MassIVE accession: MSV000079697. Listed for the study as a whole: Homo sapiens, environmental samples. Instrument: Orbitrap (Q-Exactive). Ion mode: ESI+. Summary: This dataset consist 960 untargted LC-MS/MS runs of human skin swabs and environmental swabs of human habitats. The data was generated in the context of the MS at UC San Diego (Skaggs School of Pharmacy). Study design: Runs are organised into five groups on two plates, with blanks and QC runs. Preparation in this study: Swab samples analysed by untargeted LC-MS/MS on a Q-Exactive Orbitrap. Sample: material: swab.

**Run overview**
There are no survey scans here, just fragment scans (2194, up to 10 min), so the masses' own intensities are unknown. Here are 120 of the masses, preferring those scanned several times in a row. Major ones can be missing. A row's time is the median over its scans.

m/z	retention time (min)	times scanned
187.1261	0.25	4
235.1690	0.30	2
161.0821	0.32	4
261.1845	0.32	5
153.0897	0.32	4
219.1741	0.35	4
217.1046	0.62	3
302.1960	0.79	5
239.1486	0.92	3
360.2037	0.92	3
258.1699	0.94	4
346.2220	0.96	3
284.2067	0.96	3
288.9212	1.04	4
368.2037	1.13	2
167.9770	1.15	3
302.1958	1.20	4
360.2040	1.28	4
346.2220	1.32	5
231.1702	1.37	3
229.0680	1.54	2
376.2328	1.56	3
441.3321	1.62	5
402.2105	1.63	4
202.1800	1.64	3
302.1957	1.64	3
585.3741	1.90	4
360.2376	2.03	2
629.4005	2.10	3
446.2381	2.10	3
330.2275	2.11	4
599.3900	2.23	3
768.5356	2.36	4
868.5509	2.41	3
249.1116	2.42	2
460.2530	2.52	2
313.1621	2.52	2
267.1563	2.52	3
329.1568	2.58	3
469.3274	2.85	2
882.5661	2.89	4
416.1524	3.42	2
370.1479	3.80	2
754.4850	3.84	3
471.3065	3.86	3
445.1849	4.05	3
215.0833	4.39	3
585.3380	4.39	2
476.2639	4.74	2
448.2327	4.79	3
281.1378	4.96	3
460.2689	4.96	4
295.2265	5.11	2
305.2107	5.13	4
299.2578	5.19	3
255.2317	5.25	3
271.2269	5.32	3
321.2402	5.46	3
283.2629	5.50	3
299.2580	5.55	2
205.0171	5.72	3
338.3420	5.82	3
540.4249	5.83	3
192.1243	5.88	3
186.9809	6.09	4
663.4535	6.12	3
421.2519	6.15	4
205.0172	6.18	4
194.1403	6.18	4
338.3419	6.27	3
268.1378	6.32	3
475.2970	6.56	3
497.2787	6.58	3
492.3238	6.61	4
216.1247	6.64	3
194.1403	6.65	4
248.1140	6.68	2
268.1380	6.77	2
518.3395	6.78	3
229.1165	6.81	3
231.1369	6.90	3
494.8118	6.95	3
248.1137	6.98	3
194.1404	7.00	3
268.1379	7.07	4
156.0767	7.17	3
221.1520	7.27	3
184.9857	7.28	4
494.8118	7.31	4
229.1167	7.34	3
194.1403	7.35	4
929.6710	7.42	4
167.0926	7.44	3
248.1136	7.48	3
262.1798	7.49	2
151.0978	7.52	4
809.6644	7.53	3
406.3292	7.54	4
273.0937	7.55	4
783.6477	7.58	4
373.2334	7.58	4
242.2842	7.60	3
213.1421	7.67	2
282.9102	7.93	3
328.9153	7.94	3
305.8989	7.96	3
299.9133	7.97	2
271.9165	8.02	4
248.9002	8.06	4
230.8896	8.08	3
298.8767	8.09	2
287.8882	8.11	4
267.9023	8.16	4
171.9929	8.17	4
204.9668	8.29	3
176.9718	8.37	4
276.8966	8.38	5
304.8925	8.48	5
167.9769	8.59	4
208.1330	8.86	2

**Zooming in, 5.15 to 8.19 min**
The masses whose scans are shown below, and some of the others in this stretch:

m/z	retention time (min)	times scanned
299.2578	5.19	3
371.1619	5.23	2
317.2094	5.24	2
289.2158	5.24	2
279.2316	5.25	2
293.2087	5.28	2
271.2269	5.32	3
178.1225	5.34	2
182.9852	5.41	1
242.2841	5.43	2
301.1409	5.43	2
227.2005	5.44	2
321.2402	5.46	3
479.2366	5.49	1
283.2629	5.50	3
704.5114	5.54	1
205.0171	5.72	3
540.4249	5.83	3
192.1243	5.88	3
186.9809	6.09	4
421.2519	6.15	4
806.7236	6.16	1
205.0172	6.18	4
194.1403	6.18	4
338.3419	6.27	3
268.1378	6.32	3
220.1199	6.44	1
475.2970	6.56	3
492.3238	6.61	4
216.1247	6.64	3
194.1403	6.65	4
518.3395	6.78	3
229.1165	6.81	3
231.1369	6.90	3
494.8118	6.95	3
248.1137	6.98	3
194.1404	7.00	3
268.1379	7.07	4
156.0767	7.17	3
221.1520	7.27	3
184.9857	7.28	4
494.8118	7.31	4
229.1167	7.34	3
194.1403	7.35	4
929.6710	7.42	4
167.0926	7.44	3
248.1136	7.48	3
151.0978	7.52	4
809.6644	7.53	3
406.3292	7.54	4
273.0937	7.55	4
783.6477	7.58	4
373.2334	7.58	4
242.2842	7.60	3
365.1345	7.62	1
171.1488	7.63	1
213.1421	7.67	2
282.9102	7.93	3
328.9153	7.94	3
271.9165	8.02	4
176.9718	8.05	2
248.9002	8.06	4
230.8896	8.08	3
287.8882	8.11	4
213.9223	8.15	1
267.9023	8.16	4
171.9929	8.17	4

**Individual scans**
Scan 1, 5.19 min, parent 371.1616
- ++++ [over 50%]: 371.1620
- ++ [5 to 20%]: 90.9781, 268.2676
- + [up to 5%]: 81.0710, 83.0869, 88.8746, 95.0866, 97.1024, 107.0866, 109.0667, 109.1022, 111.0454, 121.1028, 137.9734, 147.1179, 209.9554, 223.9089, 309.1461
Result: Best ion formula, uncertain: C20H28KO4+. This ion alone may not settle the call.

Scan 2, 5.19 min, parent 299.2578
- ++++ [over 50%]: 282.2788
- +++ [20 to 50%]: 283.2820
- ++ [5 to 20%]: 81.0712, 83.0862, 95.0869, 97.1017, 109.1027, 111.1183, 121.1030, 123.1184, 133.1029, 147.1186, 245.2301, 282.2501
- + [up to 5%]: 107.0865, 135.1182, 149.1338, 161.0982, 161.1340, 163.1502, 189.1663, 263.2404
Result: Ion formula C18H35O3+; adduct and structure open. A better scan would help confirm this. Some main peaks are unassigned, so the spectrum may be mixed.

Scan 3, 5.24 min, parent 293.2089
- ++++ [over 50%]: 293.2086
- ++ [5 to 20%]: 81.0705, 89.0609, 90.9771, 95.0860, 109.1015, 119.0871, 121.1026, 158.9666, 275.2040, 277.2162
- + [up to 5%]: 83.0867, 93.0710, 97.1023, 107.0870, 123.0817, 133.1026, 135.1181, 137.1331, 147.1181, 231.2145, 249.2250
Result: Ion formula C16H30NaO3+; adduct and structure open. This ion alone may not settle the call.

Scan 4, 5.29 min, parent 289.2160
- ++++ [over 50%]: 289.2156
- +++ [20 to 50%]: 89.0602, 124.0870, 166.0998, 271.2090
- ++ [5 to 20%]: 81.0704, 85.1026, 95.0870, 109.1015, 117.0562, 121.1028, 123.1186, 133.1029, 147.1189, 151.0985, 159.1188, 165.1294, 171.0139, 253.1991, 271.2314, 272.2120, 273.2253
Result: Ion formula C19H29O2+; adduct and structure open.

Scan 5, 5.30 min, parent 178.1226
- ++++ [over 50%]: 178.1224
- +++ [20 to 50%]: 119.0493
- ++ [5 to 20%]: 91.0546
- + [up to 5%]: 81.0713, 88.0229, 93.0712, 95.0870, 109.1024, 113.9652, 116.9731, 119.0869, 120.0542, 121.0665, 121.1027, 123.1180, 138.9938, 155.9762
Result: Ion formula C11H16NO+; adduct and structure open. A better scan would help confirm this. (p = 0.95).
Peak assignments: 91.0546 = C7H7+ loss of C4H9NO; 109.1024 = C8H13+ loss of C3H3NO; 119.0493 = C8H7O+ loss of C3H9N; 178.1224 = precursor

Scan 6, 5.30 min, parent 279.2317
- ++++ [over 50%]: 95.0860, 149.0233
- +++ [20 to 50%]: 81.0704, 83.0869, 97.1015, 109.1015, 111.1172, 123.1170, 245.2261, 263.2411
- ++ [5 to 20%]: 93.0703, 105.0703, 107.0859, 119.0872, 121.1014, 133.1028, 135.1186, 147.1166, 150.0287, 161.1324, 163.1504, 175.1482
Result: Ion formula C18H31O2+; adduct and structure open. (p = 0.99). Likely class: Fatty Acyls.
Peak assignments: 81.0704 = C6H9+; 93.0703 = C7H9+; 95.0860 = C7H11+; 97.1015 = C7H13+; 105.0703 = C8H9+; 107.0859 = C8H11+; 109.1015 = C8H13+; 111.1172 = C8H15+; 121.1014 = C9H13+; 123.1170 = C9H15+; 147.1166 = C11H15+; 161.1324 = C12H17+; 175.1482 = C13H19+

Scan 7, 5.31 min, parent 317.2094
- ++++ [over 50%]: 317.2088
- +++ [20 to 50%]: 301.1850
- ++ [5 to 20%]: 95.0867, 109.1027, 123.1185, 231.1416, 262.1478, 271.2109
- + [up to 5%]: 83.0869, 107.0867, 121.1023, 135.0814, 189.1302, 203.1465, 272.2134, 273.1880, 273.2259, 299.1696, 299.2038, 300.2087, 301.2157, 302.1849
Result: Best ion formula, uncertain: C18H30NaO3+. A better scan would help confirm this.

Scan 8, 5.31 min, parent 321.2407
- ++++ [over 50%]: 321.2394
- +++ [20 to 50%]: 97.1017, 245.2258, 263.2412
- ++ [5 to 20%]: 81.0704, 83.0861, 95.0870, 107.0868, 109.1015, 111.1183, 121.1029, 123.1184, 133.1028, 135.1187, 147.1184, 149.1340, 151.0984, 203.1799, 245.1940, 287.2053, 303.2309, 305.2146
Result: Best ion formula, uncertain: C18H34NaO3+. A better scan would help confirm this.

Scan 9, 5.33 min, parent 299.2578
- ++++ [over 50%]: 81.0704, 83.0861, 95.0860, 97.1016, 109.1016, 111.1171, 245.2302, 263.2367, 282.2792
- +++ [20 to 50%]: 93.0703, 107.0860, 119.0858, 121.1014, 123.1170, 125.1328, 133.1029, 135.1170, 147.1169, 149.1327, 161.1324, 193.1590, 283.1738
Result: C18H35O3+; most likely C18H34O3 as [M+H]+. No structure assigned. (p = 0.79).
Possible structures for C18H34O3 [M+H]+ (probability): FA 18:1+1O, CCCCCCCCC1OC1CCCCCCCC(=O)O (0.30); 10-Oxooctadecanoic acid, CCCCCCCCC(=O)CCCCCCCCC(=O)O (0.05); 12-Oxooctadecanoic acid, CCCCCCC(=O)CCCCCCCCCCC(=O)O (0.04); other (0.61)
Peak assignments: 81.0704 = C6H9+; 83.0861 = C6H11+; 93.0703 = C7H9+; 95.0860 = C7H11+; 97.1016 = C7H13+; 107.0860 = C8H11+; 109.1016 = C8H13+; 111.1171 = C8H15+; 119.0858 = C9H11+; 121.1014 = C9H13+; 123.1170 = C9H15+; 125.1328 = C9H17+; 135.1170 = C10H15+; 147.1169 = C11H15+; 149.1327 = C11H17+; 161.1324 = C12H17+; 263.2367 = C18H31O+ loss of 2 H2O

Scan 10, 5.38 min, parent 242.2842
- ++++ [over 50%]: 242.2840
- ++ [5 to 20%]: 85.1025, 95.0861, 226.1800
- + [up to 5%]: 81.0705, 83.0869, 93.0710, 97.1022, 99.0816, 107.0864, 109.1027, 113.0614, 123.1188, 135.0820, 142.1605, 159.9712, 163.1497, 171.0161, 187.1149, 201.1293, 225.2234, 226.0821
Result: Ion formula C16H36N+; adduct and structure open. A better scan would help confirm this.

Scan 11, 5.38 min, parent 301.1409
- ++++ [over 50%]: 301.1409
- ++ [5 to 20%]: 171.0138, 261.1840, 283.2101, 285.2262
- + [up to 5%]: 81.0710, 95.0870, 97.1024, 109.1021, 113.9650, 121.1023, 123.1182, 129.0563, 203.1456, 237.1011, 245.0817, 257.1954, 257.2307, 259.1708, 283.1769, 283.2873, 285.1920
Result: Best ion formula, uncertain: C16H22NaO4+. A better scan would help confirm this.

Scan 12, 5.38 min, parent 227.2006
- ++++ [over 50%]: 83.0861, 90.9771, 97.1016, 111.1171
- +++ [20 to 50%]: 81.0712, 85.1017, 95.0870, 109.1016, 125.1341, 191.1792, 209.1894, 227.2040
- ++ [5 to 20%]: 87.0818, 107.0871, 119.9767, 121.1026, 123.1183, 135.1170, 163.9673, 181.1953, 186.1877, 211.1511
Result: C14H27O2+; most likely C14H26O2 as [M+H]+. No structure assigned. A better scan would help confirm this. (p = 0.89).
Peak assignments: 83.0861 = C6H11+; 85.1017 = C6H13+; 97.1016 = C7H13+; 109.1016 = C8H13+; 111.1171 = C8H15+; 181.1953 = C13H25+ loss of CH2O2; 191.1792 = C14H23+ loss of 2 H2O

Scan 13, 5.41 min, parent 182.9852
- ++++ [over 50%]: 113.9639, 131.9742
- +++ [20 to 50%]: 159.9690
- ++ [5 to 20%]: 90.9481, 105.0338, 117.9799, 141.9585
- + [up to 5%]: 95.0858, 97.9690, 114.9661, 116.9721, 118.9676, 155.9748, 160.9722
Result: Likely inorganic or metal-containing ion. (p = 0.80)

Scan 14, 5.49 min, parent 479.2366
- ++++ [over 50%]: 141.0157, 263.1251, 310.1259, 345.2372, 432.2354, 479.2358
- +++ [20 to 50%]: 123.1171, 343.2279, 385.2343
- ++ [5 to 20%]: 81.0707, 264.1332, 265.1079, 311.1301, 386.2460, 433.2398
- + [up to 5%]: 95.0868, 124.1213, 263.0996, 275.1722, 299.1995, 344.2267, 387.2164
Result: C22H36N2NaO8+; most likely C22H36N2O8 as [M+Na]+. No structure assigned. (p = 0.89). Likely class: Prenol lipids.
Peak assignments: 81.0707 = C6H9+; 123.1171 = C9H15+; 141.0157 = C4H6NaO4+; 265.1079 = C14H17O5+; 310.1259 = C13H21NNaO6+; 385.2343 = C19H33N2O6+ loss of C3H3NaO2; 479.2358 = precursor

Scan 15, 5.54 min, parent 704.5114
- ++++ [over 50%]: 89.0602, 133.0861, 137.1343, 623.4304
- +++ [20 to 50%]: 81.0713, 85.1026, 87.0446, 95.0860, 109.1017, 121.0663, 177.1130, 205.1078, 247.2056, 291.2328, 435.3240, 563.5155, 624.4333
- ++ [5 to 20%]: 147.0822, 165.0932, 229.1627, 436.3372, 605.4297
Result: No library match. Formula: undetermined. Fragments with one fitting formula: 133.0861 C6H13O3+, 109.1017 C8H13+, 95.0860 C7H11+, 89.0602 C4H9O2+, 87.0446 C4H7O2+. Possible markers: 133.0861 (polyethylene glycol unit), 89.0602 (polyethylene glycol unit).

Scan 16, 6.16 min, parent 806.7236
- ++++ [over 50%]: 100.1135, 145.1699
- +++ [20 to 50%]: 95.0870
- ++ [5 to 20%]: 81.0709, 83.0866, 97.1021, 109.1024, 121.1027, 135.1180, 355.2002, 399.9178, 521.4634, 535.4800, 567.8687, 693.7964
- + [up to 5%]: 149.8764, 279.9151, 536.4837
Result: Ion formula C50H96NO6+; adduct and structure open. A better scan would help confirm this.

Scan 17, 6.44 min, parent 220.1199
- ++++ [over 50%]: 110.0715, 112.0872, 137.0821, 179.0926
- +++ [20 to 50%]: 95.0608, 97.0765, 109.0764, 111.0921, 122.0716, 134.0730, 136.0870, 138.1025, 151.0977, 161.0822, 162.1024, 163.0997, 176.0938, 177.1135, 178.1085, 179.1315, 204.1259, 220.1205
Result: Best ion formula, uncertain: C10H14N5O+. (p = 0.69).
Peak assignments: 95.0608 = C5H7N2+; 97.0765 = C5H9N2+; 109.0764 = C6H9N2+; 110.0715 = C5H8N3+; 111.0921 = C6H11N2+; 112.0872 = C5H10N3+; 122.0716 = C6H8N3+ loss of C4H6N2O; 136.0870 = C7H10N3+ loss of C3H4N2O; 137.0821 = C6H9N4+ loss of C4H5NO; 138.1025 = C7H12N3+ loss of C3H2N2O; 151.0977 = C7H11N4+ loss of C3H3NO; 161.0822 = C8H9N4+ loss of C2H5NO; 162.1024 = C9H12N3+ loss of CH2N2O; 176.0938 = C8H10N5+ loss of C2H4O; 178.1085 = C8H12N5+ loss of C2H2O; 179.0926 = C8H11N4O+ loss of C2H3N; 220.1205 = precursor

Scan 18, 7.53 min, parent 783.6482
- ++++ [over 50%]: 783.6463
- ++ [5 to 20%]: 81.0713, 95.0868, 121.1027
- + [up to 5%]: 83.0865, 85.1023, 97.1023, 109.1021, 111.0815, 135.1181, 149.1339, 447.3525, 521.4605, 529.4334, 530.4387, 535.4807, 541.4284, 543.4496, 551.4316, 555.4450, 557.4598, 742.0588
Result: Ion formula C48H88NaO6+; adduct and structure open. This ion alone may not settle the call.

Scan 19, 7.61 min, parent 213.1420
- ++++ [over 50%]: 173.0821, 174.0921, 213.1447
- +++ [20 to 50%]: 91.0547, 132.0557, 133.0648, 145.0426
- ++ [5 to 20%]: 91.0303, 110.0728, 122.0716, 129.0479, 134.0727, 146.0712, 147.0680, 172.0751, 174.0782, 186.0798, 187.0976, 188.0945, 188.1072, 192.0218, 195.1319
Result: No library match. Formula: undetermined. Losses from the precursor: H2O to 195.1319.

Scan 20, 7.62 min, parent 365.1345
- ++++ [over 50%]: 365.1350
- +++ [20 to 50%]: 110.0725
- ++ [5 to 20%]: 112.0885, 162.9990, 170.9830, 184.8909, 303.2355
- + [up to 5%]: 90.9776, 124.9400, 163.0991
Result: Best ion formula, uncertain: C20H22NaO5+. A better scan would help confirm this.

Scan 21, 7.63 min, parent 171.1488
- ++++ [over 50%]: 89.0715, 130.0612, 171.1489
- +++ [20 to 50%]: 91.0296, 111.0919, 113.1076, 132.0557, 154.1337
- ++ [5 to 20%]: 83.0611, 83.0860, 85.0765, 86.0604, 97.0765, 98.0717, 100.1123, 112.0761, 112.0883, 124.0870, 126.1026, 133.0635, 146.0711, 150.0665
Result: Best ion formula, uncertain: C9H19N2O+. A better scan would help confirm this.

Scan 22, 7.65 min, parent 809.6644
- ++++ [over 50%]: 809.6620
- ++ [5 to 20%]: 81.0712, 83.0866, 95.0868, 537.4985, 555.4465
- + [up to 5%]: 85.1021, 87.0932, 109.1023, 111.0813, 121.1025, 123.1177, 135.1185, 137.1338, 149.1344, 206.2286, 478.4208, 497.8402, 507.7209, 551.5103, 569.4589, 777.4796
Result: Best ion formula, uncertain: C50H90NaO6+.

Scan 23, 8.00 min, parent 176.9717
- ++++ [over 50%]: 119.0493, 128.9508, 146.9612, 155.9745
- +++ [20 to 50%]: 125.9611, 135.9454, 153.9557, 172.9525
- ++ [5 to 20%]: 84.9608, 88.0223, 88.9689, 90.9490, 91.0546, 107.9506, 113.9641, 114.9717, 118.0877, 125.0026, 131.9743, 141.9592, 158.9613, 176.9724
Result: Likely inorganic or metal-containing ion. (p = 0.80)

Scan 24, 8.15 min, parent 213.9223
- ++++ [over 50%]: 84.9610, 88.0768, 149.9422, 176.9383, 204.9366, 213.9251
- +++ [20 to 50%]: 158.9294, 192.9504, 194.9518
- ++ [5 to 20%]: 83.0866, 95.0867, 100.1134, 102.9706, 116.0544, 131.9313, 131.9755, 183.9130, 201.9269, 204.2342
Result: Likely inorganic or metal-containing ion. (p = 0.80)

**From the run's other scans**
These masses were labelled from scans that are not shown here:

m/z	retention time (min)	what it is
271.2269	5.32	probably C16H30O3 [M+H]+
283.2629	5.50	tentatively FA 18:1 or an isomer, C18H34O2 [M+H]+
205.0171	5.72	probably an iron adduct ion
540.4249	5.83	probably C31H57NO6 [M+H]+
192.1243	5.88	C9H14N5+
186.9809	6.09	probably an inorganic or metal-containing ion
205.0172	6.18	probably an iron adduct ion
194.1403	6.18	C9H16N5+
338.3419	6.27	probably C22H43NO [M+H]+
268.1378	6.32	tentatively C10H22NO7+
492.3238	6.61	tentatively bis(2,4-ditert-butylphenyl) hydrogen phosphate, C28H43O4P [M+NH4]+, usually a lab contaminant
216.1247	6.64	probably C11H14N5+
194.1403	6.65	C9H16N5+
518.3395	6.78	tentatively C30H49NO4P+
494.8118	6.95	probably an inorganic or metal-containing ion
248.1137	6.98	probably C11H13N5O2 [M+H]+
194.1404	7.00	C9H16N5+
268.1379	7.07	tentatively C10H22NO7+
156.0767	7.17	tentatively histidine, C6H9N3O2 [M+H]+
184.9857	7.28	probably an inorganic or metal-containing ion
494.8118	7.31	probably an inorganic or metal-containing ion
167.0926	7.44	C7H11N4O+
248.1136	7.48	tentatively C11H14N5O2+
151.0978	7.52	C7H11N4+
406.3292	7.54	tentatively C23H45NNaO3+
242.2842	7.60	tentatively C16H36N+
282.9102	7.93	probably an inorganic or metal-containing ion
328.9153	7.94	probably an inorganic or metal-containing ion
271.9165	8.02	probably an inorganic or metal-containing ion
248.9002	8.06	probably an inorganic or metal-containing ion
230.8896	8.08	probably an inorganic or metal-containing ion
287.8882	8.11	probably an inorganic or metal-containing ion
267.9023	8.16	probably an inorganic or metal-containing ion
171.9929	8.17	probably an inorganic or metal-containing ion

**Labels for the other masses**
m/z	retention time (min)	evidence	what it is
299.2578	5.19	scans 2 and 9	probably C18H34O3 [M+H]+
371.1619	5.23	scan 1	tentatively C20H28KO4+
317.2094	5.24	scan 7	tentatively C18H30NaO3+
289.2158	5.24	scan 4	probably C19H29O2+
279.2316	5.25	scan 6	C18H31O2+
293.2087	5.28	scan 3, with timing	probably [M+Na]+ of the molecule that gives 271.2269 (C16H30O3)
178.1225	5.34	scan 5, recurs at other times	probably C11H16NO+ (perhaps background, or a peak's tail)
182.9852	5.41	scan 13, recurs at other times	probably an inorganic or metal-containing ion (perhaps background, or a peak's tail)
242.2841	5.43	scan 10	probably C16H36N+
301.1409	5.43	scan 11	tentatively C16H22NaO4+
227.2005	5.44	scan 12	probably C14H26O2 [M+H]+
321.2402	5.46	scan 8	tentatively C18H34NaO3+
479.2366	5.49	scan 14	probably C22H36N2O8 [M+Na]+
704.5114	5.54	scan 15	not assigned
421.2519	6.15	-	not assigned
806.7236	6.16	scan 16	probably C50H96NO6+
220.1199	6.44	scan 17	tentatively C10H14N5O+
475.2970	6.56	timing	probably [M+H]+ of the molecule that gives 492.3238 (C28H43O4P), usually a lab contaminant
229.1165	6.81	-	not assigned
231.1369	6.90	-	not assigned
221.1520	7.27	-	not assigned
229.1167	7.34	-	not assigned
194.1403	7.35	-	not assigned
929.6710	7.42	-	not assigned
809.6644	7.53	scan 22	tentatively C50H90NaO6+
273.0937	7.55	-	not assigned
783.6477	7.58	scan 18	probably C48H88NaO6+
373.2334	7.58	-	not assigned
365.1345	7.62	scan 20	tentatively C20H22NaO5+
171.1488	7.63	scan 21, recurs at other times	tentatively C9H19N2O+ (perhaps background, or a peak's tail)
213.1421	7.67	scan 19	not assigned
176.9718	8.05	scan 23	probably an inorganic or metal-containing ion
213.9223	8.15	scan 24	probably an inorganic or metal-containing ion

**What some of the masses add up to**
- At 5.32 min, 2 masses probably come from one molecule, C16H30O3: 271.2269 [M+H]+ and 293.2087 [M+Na]+.
- At 6.61 min, 2 masses probably come from one molecule, tentatively bis(2,4-ditert-butylphenyl) hydrogen phosphate (C28H43O4P), usually a lab contaminant: 492.3238 [M+NH4]+ and 475.2970 [M+H]+.